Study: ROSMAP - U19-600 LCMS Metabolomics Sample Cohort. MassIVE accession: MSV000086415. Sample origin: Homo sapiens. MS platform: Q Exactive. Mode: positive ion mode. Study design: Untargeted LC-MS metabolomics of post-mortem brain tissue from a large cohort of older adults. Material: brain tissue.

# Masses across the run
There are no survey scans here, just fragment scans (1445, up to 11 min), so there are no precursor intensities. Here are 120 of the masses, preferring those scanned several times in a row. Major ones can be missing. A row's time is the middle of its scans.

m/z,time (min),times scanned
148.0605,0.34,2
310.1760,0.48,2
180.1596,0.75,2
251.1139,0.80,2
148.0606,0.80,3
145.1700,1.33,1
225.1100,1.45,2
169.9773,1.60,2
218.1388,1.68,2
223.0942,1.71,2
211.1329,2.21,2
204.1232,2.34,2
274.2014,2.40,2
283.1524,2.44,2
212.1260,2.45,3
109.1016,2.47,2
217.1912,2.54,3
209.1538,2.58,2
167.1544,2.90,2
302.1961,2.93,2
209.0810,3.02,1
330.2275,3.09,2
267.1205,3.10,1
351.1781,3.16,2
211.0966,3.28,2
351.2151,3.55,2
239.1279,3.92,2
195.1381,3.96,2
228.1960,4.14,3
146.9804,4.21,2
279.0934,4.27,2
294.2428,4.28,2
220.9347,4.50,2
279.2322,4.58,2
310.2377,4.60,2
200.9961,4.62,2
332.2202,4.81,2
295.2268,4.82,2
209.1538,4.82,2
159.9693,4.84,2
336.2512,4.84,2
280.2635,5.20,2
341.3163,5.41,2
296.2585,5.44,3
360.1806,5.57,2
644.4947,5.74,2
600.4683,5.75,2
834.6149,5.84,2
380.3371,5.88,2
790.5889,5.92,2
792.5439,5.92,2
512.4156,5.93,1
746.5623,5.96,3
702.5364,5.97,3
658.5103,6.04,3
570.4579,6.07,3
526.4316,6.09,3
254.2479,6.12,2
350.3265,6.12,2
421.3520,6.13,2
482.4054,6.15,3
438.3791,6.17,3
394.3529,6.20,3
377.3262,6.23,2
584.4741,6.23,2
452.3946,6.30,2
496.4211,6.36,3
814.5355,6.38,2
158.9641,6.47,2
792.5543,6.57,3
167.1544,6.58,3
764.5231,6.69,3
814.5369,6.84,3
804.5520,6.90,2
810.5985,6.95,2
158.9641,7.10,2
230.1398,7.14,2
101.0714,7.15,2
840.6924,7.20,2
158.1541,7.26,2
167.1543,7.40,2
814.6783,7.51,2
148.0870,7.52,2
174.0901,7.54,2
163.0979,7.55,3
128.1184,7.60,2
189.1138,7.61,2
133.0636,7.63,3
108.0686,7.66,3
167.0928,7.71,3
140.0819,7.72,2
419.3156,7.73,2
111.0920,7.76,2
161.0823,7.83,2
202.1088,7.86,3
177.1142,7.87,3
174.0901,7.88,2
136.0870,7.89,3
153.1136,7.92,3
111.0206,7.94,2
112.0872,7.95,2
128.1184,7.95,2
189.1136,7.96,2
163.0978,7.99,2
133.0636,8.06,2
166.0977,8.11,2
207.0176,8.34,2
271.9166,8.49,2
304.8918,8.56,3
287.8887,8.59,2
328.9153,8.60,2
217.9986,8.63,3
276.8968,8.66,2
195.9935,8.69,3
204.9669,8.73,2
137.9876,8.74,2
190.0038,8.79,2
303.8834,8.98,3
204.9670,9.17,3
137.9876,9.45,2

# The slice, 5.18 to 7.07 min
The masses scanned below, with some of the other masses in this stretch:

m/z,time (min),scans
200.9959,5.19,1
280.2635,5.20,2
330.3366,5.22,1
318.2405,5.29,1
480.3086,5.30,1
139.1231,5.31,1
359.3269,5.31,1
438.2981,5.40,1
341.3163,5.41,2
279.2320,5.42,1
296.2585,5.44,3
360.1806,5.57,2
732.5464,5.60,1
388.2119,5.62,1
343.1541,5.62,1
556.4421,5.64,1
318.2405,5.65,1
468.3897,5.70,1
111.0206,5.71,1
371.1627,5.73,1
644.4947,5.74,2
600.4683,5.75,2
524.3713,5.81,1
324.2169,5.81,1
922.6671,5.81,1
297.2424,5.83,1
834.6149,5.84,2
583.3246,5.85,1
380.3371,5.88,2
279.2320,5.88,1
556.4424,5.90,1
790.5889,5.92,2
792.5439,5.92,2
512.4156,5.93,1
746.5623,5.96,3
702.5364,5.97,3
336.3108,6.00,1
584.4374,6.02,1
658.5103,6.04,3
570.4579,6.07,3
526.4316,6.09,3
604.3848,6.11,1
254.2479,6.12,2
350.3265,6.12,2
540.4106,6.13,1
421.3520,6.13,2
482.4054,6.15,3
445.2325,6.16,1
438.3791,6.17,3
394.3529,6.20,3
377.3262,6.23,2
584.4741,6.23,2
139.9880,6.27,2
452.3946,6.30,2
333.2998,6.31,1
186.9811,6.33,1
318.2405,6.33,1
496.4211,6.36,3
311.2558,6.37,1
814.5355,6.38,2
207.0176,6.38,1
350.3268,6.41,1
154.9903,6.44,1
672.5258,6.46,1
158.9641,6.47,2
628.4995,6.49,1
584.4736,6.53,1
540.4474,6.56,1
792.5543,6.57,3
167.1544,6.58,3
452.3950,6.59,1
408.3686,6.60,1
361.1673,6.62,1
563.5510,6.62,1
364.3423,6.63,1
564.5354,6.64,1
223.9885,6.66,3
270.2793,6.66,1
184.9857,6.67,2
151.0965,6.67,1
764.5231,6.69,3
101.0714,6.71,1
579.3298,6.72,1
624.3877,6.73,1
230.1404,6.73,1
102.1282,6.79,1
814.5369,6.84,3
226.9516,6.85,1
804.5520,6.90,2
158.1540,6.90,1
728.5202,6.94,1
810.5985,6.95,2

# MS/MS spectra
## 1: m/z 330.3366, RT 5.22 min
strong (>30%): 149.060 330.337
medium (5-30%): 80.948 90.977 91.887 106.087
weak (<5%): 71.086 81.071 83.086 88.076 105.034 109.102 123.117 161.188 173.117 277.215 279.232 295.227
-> Likely formula C20H40O2 ([M+NH4]+, ion C20H44NO2+).

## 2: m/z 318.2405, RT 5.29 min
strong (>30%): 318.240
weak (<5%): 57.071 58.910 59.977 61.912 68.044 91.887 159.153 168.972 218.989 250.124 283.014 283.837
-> The ion is C18H33NNaO2+. Another ion of the same compound would help confirm this.

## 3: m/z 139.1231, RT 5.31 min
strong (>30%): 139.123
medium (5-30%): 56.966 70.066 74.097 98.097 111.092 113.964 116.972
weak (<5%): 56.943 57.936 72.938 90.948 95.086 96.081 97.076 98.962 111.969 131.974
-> Best ion formula, uncertain: C8H15N2+. The call may need more than this one scan.
Annotated peaks: m/z 70.066 C4H8N+ loss of C4H7N | m/z 74.097 C4H12N+ loss of C4H3N | m/z 95.086 C7H11+ loss of CH4N2 | m/z 96.081 C6H10N+ loss of C2H5N | m/z 97.076 C5H9N2+ loss of C3H6 | m/z 98.097 C6H12N+ loss of C2H3N | m/z 111.092 C6H11N2+ loss of C2H4 | m/z 139.123 C8H15N2+ (precursor)

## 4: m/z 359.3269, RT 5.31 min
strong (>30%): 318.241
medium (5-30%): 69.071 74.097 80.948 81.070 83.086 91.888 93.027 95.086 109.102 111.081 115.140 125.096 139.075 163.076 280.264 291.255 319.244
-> Best ion formula, uncertain: C20H43N2O3+. Another ion of the same compound would help confirm this. Much of the strong signal is not assigned to this ion.

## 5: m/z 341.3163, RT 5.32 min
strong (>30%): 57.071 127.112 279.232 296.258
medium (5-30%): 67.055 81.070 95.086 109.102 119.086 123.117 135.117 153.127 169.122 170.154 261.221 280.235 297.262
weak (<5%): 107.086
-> Best ion formula, uncertain: C20H41N2O2+.

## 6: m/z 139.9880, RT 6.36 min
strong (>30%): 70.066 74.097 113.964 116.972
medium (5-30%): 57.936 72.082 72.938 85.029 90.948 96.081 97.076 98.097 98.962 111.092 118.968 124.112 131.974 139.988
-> Reads as inorganic or metal-containing ion. A better scan would help confirm this.

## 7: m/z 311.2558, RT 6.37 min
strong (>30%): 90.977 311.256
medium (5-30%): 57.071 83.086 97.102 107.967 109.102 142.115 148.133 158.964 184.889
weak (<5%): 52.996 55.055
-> The ion is C17H36NaO3+. Another ion of the same compound would help confirm this.

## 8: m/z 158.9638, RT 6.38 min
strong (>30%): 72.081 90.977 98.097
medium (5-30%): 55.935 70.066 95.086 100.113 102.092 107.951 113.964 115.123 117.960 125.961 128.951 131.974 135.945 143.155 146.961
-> Reads as salt cluster ion. A better scan would help confirm this.

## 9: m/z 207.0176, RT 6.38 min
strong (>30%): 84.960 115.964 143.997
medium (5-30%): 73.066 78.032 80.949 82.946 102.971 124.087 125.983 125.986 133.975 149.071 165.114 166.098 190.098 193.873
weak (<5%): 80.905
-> Reads as inorganic or metal-containing ion.

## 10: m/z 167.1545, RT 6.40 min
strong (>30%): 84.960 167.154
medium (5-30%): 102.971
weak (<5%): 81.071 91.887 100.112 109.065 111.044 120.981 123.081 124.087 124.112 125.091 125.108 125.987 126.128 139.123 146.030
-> Reads as inorganic or metal-containing ion. A better scan would help confirm this.

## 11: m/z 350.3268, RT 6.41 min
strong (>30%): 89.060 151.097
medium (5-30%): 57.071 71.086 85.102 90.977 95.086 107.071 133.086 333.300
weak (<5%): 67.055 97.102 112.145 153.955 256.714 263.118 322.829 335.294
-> [M+NH4]+ of C19H40O4; a weak lead is 2-[2-(2-tridecoxyethoxy)ethoxy]ethanol, CCCCCCCCCCCCCOCCOCCOCCO or something close to it.
Annotated peaks: m/z 57.071 C4H9+ | m/z 67.055 C5H7+ | m/z 71.086 C5H11+ | m/z 85.102 C6H13+ | m/z 95.086 C7H11+ | m/z 97.102 C7H13+ | m/z 107.071 C4H11O3+ | m/z 151.097 C6H15O4+ | m/z 333.300 C19H41O4+ loss of NH3

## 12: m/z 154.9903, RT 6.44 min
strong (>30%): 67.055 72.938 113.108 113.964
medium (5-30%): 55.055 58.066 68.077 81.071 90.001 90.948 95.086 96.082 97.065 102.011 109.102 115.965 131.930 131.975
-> Reads as iron adduct ion (FeC4H7N2O+).

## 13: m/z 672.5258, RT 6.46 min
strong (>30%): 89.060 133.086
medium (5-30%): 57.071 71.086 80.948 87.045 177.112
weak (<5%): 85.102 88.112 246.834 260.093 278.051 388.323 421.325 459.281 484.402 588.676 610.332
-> Likely formula C34H70O11 ([M+NH4]+, ion C34H74NO11+). Class: Organooxygen compounds.
Annotated peaks: m/z 57.071 C4H9+ | m/z 71.086 C5H11+ | m/z 85.102 C6H13+ | m/z 87.045 C4H7O2+ | m/z 89.060 C4H9O2+ | m/z 133.086 C6H13O3+ | m/z 177.112 C8H17O4+ | m/z 459.281 C20H43O11+
Structure candidates for C34H70O11 [M+NH4]+, most likely first: CCCCCCCCCCCCCCOCCOCCOCCOCCOCCOCCOCCOCCOCCOCCO: 0.28 | CCCCCCCCCCCCC(C)OCCOCCOCCOCCOCCOCCOCCOCCOCCOCCO (in silico): 0.05 | something else: 0.67

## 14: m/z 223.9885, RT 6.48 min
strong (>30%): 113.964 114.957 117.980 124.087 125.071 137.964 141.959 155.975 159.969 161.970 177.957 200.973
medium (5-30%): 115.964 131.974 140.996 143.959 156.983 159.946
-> Reads as inorganic or metal-containing ion.

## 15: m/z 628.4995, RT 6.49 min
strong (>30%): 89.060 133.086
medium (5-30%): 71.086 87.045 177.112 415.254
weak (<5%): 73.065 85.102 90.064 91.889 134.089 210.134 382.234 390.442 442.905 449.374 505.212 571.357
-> [M+NH4]+ of C32H66O10; a weak lead is CCCCCCCCCCCCCCOCCOCCOCCOCCOCCOCCOCCOCCOCCO or something close to it. Class: Organooxygen compounds.
Annotated peaks: m/z 71.086 C5H11+ | m/z 87.045 C4H7O2+ | m/z 89.060 C4H9O2+ | m/z 133.086 C6H13O3+ | m/z 177.112 C8H17O4+ | m/z 415.254 C18H39O10+

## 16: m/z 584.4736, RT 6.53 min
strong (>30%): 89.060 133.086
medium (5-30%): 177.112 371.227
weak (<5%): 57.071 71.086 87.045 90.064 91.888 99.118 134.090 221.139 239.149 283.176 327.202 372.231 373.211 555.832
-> [M+NH4]+ of C30H62O9; a weak lead is CCCCCCCCCCCCCCOCCOCCOCCOCCOCCOCCOCCOCCO or something close to it. Class: Organooxygen compounds.
Annotated peaks: m/z 89.060 C4H9O2+ | m/z 133.086 C6H13O3+ | m/z 177.112 C8H17O4+ | m/z 283.176 C12H27O7+

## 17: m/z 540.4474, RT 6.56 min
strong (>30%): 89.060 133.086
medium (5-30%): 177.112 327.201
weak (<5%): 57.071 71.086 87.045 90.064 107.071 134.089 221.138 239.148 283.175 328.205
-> [M+NH4]+ of C28H58O8; a weak lead is CCCCCCCCCCCCCCOCCOCCOCCOCCOCCOCCOCCO or something close to it.

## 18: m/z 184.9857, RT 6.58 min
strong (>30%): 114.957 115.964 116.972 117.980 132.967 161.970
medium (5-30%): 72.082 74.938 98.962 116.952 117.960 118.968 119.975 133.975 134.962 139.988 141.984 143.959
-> Reads as inorganic or metal-containing ion. A better scan would help confirm this.

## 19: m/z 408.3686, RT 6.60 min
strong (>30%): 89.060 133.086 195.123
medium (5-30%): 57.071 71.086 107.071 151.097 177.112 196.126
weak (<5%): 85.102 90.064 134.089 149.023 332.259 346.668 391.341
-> [M+NH4]+ of C22H46O5; a weak lead is 2-[2-[2-(2-tetradecoxyethoxy)ethoxy]ethoxy]ethanol, CCCCCCCCCCCCCCOCCOCCOCCOCCO or something close to it.
Annotated peaks: m/z 57.071 C4H9+ | m/z 71.086 C5H11+ | m/z 85.102 C6H13+ | m/z 107.071 C4H11O3+ | m/z 151.097 C6H15O4+ | m/z 195.123 C8H19O5+

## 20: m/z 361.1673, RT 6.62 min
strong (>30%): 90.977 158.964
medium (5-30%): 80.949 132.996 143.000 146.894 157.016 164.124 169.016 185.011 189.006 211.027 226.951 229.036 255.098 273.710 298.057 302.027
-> Reads as iron adduct ion (FeC17H32NO2Na+).

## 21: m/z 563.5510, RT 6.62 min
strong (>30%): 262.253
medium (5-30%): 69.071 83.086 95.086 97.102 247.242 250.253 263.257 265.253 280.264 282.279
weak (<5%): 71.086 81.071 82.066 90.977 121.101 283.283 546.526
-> The ion is C36H71N2O2+. A better scan would help confirm this.
Annotated peaks: m/z 69.071 C5H9+ | m/z 81.071 C6H9+ | m/z 82.066 C5H8N+ | m/z 83.086 C6H11+ | m/z 95.086 C7H11+ | m/z 97.102 C7H13+ | m/z 247.242 C18H31+ | m/z 262.253 C18H32N+ | m/z 265.253 C18H33O+ | m/z 280.264 C18H34NO+ | m/z 282.279 C18H36NO+

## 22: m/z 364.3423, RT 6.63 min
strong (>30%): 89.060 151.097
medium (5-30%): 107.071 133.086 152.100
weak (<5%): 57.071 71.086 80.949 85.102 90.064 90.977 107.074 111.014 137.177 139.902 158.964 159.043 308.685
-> [M+NH4]+ of C20H42O4; a weak lead is 2-[2-(2-tetradecoxyethoxy)ethoxy]ethanol, CCCCCCCCCCCCCCOCCOCCOCCO or something close to it.
Annotated peaks: m/z 71.086 C5H11+ | m/z 107.071 C4H11O3+ | m/z 151.097 C6H15O4+

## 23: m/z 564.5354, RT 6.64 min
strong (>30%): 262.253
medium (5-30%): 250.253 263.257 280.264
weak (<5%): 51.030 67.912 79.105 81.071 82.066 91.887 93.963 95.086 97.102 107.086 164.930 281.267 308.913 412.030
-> A weak lead: Cer 36:2;O2, C36H69NO3, [M+H]+.
Annotated peaks: m/z 81.071 C6H9+ | m/z 250.253 C17H32N+ | m/z 262.253 C18H32N+ | m/z 280.264 C18H34NO+

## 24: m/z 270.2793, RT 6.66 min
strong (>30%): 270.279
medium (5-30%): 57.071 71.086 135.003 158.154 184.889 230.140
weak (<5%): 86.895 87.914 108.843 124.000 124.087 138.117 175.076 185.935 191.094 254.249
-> The ion is C17H36NO+. A better scan would help confirm this.

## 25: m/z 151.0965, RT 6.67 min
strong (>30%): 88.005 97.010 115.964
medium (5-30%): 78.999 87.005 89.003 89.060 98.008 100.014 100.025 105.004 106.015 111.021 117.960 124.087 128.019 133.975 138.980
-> Best ion formula, uncertain: C6H15O4+. Much of the strong signal is not assigned to this ion.

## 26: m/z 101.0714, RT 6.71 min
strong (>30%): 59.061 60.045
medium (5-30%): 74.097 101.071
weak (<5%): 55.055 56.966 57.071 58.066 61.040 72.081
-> Best ion formula, uncertain: C4H9N2O+.
Annotated peaks: m/z 59.061 C2H7N2+ loss of C2H2O | m/z 60.045 C2H6NO+ loss of C2H3N | m/z 101.071 C4H9N2O+ (precursor)

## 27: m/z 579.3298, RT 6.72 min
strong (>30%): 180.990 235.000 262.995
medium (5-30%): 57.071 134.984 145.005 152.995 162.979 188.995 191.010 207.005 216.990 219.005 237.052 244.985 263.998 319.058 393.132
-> Likely formula C28H51O10P ([M+H]+, ion C28H52O10P+).
Annotated peaks: m/z 57.071 C4H9+ | m/z 134.984 C3H4O4P+ | m/z 145.005 C5H6O3P+ | m/z 152.995 C3H6O5P+ | m/z 162.979 C4H4O5P+ | m/z 180.990 C4H6O6P+ | m/z 188.995 C6H6O5P+ | m/z 191.010 C6H8O5P+ | m/z 207.005 C6H8O6P+ | m/z 216.990 C7H6O6P+ | m/z 219.005 C7H8O6P+ | m/z 235.000 C7H8O7P+ | m/z 237.052 C8H14O6P+ | m/z 244.985 C8H6O7P+ | m/z 262.995 C8H8O8P+ | m/z 393.132 C16H26O9P+
Structure candidates for C28H51O10P [M+H]+, most likely first: CCCCOC(=O)CC(C(=O)OCCCC)P(=O)(OCCCC)C(CC(=O)OCCCC)C(=O)OCCCC (in silico): 0.18 | something else: 0.82

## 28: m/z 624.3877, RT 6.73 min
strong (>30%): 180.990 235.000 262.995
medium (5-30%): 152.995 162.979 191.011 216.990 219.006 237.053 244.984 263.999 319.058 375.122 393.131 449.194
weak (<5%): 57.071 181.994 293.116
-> Best ion formula, uncertain: C30H59NO10P+.
Annotated peaks: m/z 57.071 C4H9+ | m/z 152.995 C3H6O5P+ | m/z 162.979 C4H4O5P+ | m/z 180.990 C4H6O6P+ | m/z 191.011 C6H8O5P+ | m/z 216.990 C7H6O6P+ | m/z 219.006 C7H8O6P+ | m/z 235.000 C7H8O7P+ | m/z 237.053 C8H14O6P+ | m/z 244.984 C8H6O7P+ | m/z 262.995 C8H8O8P+ | m/z 293.116 C12H22O6P+ | m/z 319.058 C12H16O8P+

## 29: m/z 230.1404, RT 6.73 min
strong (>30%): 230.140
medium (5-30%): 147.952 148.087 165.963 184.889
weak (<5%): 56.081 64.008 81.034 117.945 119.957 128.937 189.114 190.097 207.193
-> The ion is C12H16N5+. A better scan would help confirm this.

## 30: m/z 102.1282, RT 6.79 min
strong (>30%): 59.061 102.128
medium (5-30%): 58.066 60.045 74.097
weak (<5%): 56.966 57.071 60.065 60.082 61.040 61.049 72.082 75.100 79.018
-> The ion is C6H16N+.

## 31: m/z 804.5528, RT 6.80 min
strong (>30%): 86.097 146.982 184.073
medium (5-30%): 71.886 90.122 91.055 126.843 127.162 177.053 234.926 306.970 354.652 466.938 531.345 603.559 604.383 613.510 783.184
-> Best ion formula, uncertain: C44H80NNaO8P+.
Annotated peaks: m/z 86.097 C5H12N+ | m/z 91.055 C7H7+ | m/z 146.982 C2H5NaO4P+ | m/z 177.053 C8H10NaO3+

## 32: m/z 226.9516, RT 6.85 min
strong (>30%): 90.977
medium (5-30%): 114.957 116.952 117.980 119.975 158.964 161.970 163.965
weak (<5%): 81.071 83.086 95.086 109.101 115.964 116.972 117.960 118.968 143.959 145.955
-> Reads as salt cluster ion.

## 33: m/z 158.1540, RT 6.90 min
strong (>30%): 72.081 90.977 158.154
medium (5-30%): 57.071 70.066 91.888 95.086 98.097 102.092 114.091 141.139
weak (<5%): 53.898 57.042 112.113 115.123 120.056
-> Likely formula C9H19NO ([M+H]+, ion C9H20NO+).

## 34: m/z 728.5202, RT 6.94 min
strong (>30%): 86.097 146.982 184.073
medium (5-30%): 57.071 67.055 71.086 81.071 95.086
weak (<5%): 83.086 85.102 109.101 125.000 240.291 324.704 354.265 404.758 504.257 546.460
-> Best ion formula, uncertain: C38H76NNaO8P+.
Annotated peaks: m/z 57.071 C4H9+ | m/z 67.055 C5H7+ | m/z 71.086 C5H11+ | m/z 81.071 C6H9+ | m/z 86.097 C5H12N+ | m/z 95.086 C7H11+ | m/z 146.982 C2H5NaO4P+

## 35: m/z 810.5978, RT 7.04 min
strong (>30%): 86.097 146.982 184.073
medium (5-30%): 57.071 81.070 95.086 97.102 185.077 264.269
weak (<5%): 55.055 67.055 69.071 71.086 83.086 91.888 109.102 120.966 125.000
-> Likely the lipid PC 36:1 (C44H86NO8P, [M+Na]+). Another ion of the same compound would help confirm this.
Annotated peaks: m/z 57.071 C4H9+ | m/z 67.055 C5H7+ | m/z 69.071 C5H9+ | m/z 71.086 C5H11+ | m/z 81.070 C6H9+ | m/z 83.086 C6H11+ | m/z 86.097 C5H12N+ | m/z 95.086 C7H11+ | m/z 97.102 C7H13+ | m/z 109.102 C8H13+ | m/z 146.982 C2H5NaO4P+ | m/z 264.269 C18H34N+

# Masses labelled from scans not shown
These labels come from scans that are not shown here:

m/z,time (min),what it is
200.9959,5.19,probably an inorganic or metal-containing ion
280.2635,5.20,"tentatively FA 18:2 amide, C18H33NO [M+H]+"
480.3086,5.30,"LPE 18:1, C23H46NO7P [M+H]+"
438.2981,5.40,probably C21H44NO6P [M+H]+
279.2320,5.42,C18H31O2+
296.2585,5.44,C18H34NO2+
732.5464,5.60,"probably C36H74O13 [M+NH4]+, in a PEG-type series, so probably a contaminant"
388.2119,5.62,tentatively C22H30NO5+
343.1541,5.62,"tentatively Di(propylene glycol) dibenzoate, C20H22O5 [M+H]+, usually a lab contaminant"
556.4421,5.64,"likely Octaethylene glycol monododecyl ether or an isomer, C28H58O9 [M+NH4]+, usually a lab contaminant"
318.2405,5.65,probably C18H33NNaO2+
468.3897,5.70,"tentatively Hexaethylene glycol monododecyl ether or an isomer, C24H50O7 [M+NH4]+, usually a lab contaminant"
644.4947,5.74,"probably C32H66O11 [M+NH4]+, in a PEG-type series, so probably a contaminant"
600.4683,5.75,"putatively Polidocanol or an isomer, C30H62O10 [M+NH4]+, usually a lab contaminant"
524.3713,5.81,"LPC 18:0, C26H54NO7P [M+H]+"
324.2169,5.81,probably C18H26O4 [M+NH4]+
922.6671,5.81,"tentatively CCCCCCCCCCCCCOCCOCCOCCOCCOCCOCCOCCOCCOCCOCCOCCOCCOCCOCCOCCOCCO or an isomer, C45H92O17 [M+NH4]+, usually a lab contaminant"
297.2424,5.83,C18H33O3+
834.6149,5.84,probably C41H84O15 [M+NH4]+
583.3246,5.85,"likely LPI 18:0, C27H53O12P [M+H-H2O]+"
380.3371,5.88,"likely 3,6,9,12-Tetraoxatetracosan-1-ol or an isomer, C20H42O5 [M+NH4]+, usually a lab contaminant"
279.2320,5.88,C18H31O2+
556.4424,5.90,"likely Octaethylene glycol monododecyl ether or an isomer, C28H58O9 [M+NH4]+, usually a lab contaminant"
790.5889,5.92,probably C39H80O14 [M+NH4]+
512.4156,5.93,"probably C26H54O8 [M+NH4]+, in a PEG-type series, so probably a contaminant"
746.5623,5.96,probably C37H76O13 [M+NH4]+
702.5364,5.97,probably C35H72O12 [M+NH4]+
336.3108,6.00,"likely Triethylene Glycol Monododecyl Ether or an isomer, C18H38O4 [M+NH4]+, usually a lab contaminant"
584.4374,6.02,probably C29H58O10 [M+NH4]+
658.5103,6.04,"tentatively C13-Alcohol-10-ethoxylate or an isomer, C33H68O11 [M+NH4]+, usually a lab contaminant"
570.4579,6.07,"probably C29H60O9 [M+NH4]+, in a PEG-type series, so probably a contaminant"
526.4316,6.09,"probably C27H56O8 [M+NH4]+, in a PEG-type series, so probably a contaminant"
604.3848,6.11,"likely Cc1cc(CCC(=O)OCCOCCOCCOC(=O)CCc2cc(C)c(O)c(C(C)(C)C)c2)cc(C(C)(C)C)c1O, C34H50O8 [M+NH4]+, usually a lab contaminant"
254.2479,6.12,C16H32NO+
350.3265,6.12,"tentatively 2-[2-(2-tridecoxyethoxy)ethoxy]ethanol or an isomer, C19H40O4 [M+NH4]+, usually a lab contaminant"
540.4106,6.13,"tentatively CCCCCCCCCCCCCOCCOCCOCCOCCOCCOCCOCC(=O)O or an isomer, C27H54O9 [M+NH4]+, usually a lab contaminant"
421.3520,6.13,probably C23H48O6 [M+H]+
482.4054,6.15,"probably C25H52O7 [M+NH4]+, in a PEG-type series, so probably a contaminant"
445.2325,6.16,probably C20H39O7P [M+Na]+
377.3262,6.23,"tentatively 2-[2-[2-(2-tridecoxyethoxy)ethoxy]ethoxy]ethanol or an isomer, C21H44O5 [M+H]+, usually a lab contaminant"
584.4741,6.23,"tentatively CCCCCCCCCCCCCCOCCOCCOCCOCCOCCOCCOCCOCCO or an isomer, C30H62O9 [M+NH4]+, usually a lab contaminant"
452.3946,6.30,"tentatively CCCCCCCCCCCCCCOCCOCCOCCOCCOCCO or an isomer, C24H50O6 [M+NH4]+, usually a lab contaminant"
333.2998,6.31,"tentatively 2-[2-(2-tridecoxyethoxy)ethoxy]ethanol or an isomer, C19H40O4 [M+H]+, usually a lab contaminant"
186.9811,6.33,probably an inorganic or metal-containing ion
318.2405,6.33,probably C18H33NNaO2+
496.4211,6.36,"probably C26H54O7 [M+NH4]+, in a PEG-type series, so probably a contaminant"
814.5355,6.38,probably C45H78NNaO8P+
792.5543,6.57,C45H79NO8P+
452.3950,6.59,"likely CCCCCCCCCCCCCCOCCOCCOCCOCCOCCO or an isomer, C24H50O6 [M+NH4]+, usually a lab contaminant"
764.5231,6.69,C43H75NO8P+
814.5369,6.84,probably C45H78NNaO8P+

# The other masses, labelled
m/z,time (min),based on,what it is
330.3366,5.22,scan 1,probably C20H40O2 [M+NH4]+
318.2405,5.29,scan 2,probably C18H33NNaO2+
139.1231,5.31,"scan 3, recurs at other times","tentatively C8H15N2+ (perhaps background, or a peak's tail)"
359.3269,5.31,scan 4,tentatively C20H43N2O3+ (the spectrum may be mixed)
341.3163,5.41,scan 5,tentatively C20H41N2O2+
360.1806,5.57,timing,"probably [M+NH4]+ of the molecule that gives 343.1541 (tentatively Di(propylene glycol) dibenzoate), usually a lab contaminant"
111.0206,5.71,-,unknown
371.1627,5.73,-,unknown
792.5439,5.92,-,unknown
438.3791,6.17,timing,probably [M+NH4]+ of the molecule that gives 421.3520 (C23H48O6)
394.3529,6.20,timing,"probably [M+NH4]+ of the molecule that gives 377.3262 (C21H44O5), usually a lab contaminant"
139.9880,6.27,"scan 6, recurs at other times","probably an inorganic or metal-containing ion (perhaps background, or a peak's tail)"
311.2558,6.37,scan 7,probably C17H36NaO3+
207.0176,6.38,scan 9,probably an inorganic or metal-containing ion
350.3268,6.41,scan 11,"tentatively 2-[2-(2-tridecoxyethoxy)ethoxy]ethanol or an isomer, C19H40O4 [M+NH4]+, usually a lab contaminant"
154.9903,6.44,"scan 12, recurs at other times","probably an iron adduct ion (perhaps background, or a peak's tail)"
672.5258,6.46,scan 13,"probably C34H70O11 [M+NH4]+, in a PEG-type series, so probably a contaminant"
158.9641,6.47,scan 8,probably a salt cluster ion
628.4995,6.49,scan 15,"tentatively CCCCCCCCCCCCCCOCCOCCOCCOCCOCCOCCOCCOCCOCCO or an isomer, C32H66O10 [M+NH4]+, usually a lab contaminant"
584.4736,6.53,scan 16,"tentatively CCCCCCCCCCCCCCOCCOCCOCCOCCOCCOCCOCCOCCO or an isomer, C30H62O9 [M+NH4]+, usually a lab contaminant"
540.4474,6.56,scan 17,"tentatively CCCCCCCCCCCCCCOCCOCCOCCOCCOCCOCCOCCO or an isomer, C28H58O8 [M+NH4]+, usually a lab contaminant"
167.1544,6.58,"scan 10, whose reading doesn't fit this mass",unknown
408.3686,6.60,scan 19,"tentatively 2-[2-[2-(2-tetradecoxyethoxy)ethoxy]ethoxy]ethanol or an isomer, C22H46O5 [M+NH4]+, usually a lab contaminant"
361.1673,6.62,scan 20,probably an iron adduct ion
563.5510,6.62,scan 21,probably C36H71N2O2+
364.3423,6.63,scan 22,"tentatively 2-[2-(2-tetradecoxyethoxy)ethoxy]ethanol or an isomer, C20H42O4 [M+NH4]+, usually a lab contaminant"
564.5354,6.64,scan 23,"tentatively Cer 36:2;O2, C36H69NO3 [M+H]+"
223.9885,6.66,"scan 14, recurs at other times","probably an inorganic or metal-containing ion (perhaps background, or a peak's tail)"
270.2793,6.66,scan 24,probably C17H36NO+
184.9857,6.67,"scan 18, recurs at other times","probably an inorganic or metal-containing ion (perhaps background, or a peak's tail)"
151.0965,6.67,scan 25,tentatively C6H15O4+ (the spectrum may be mixed)
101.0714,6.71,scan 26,tentatively C4H9N2O+
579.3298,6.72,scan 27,probably C28H51O10P [M+H]+
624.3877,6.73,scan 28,tentatively C30H59NO10P+
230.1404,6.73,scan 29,probably C12H16N5+
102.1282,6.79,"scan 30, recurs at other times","probably C6H16N+ (perhaps background, or a peak's tail)"
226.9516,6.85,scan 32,probably a salt cluster ion
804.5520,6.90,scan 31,tentatively C44H80NNaO8P+
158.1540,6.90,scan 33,probably C9H19NO [M+H]+
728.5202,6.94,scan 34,tentatively C38H76NNaO8P+
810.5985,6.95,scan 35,"likely PC 36:1, C44H86NO8P [M+Na]+"

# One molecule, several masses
- At 5.62 min, 2 masses probably come from one molecule, tentatively Di(propylene glycol) dibenzoate (C20H22O5), usually a lab contaminant: 343.1541 [M+H]+ and 360.1806 [M+NH4]+.
- At 6.13 min, 2 masses probably come from one molecule, C23H48O6: 421.3520 [M+H]+ and 438.3791 [M+NH4]+.
- At 6.23 min, 2 masses probably come from one molecule, tentatively 2-[2-[2-(2-tridecoxyethoxy)ethoxy]ethoxy]ethanol or an isomer (C21H44O5), usually a lab contaminant: 377.3262 [M+H]+ and 394.3529 [M+NH4]+.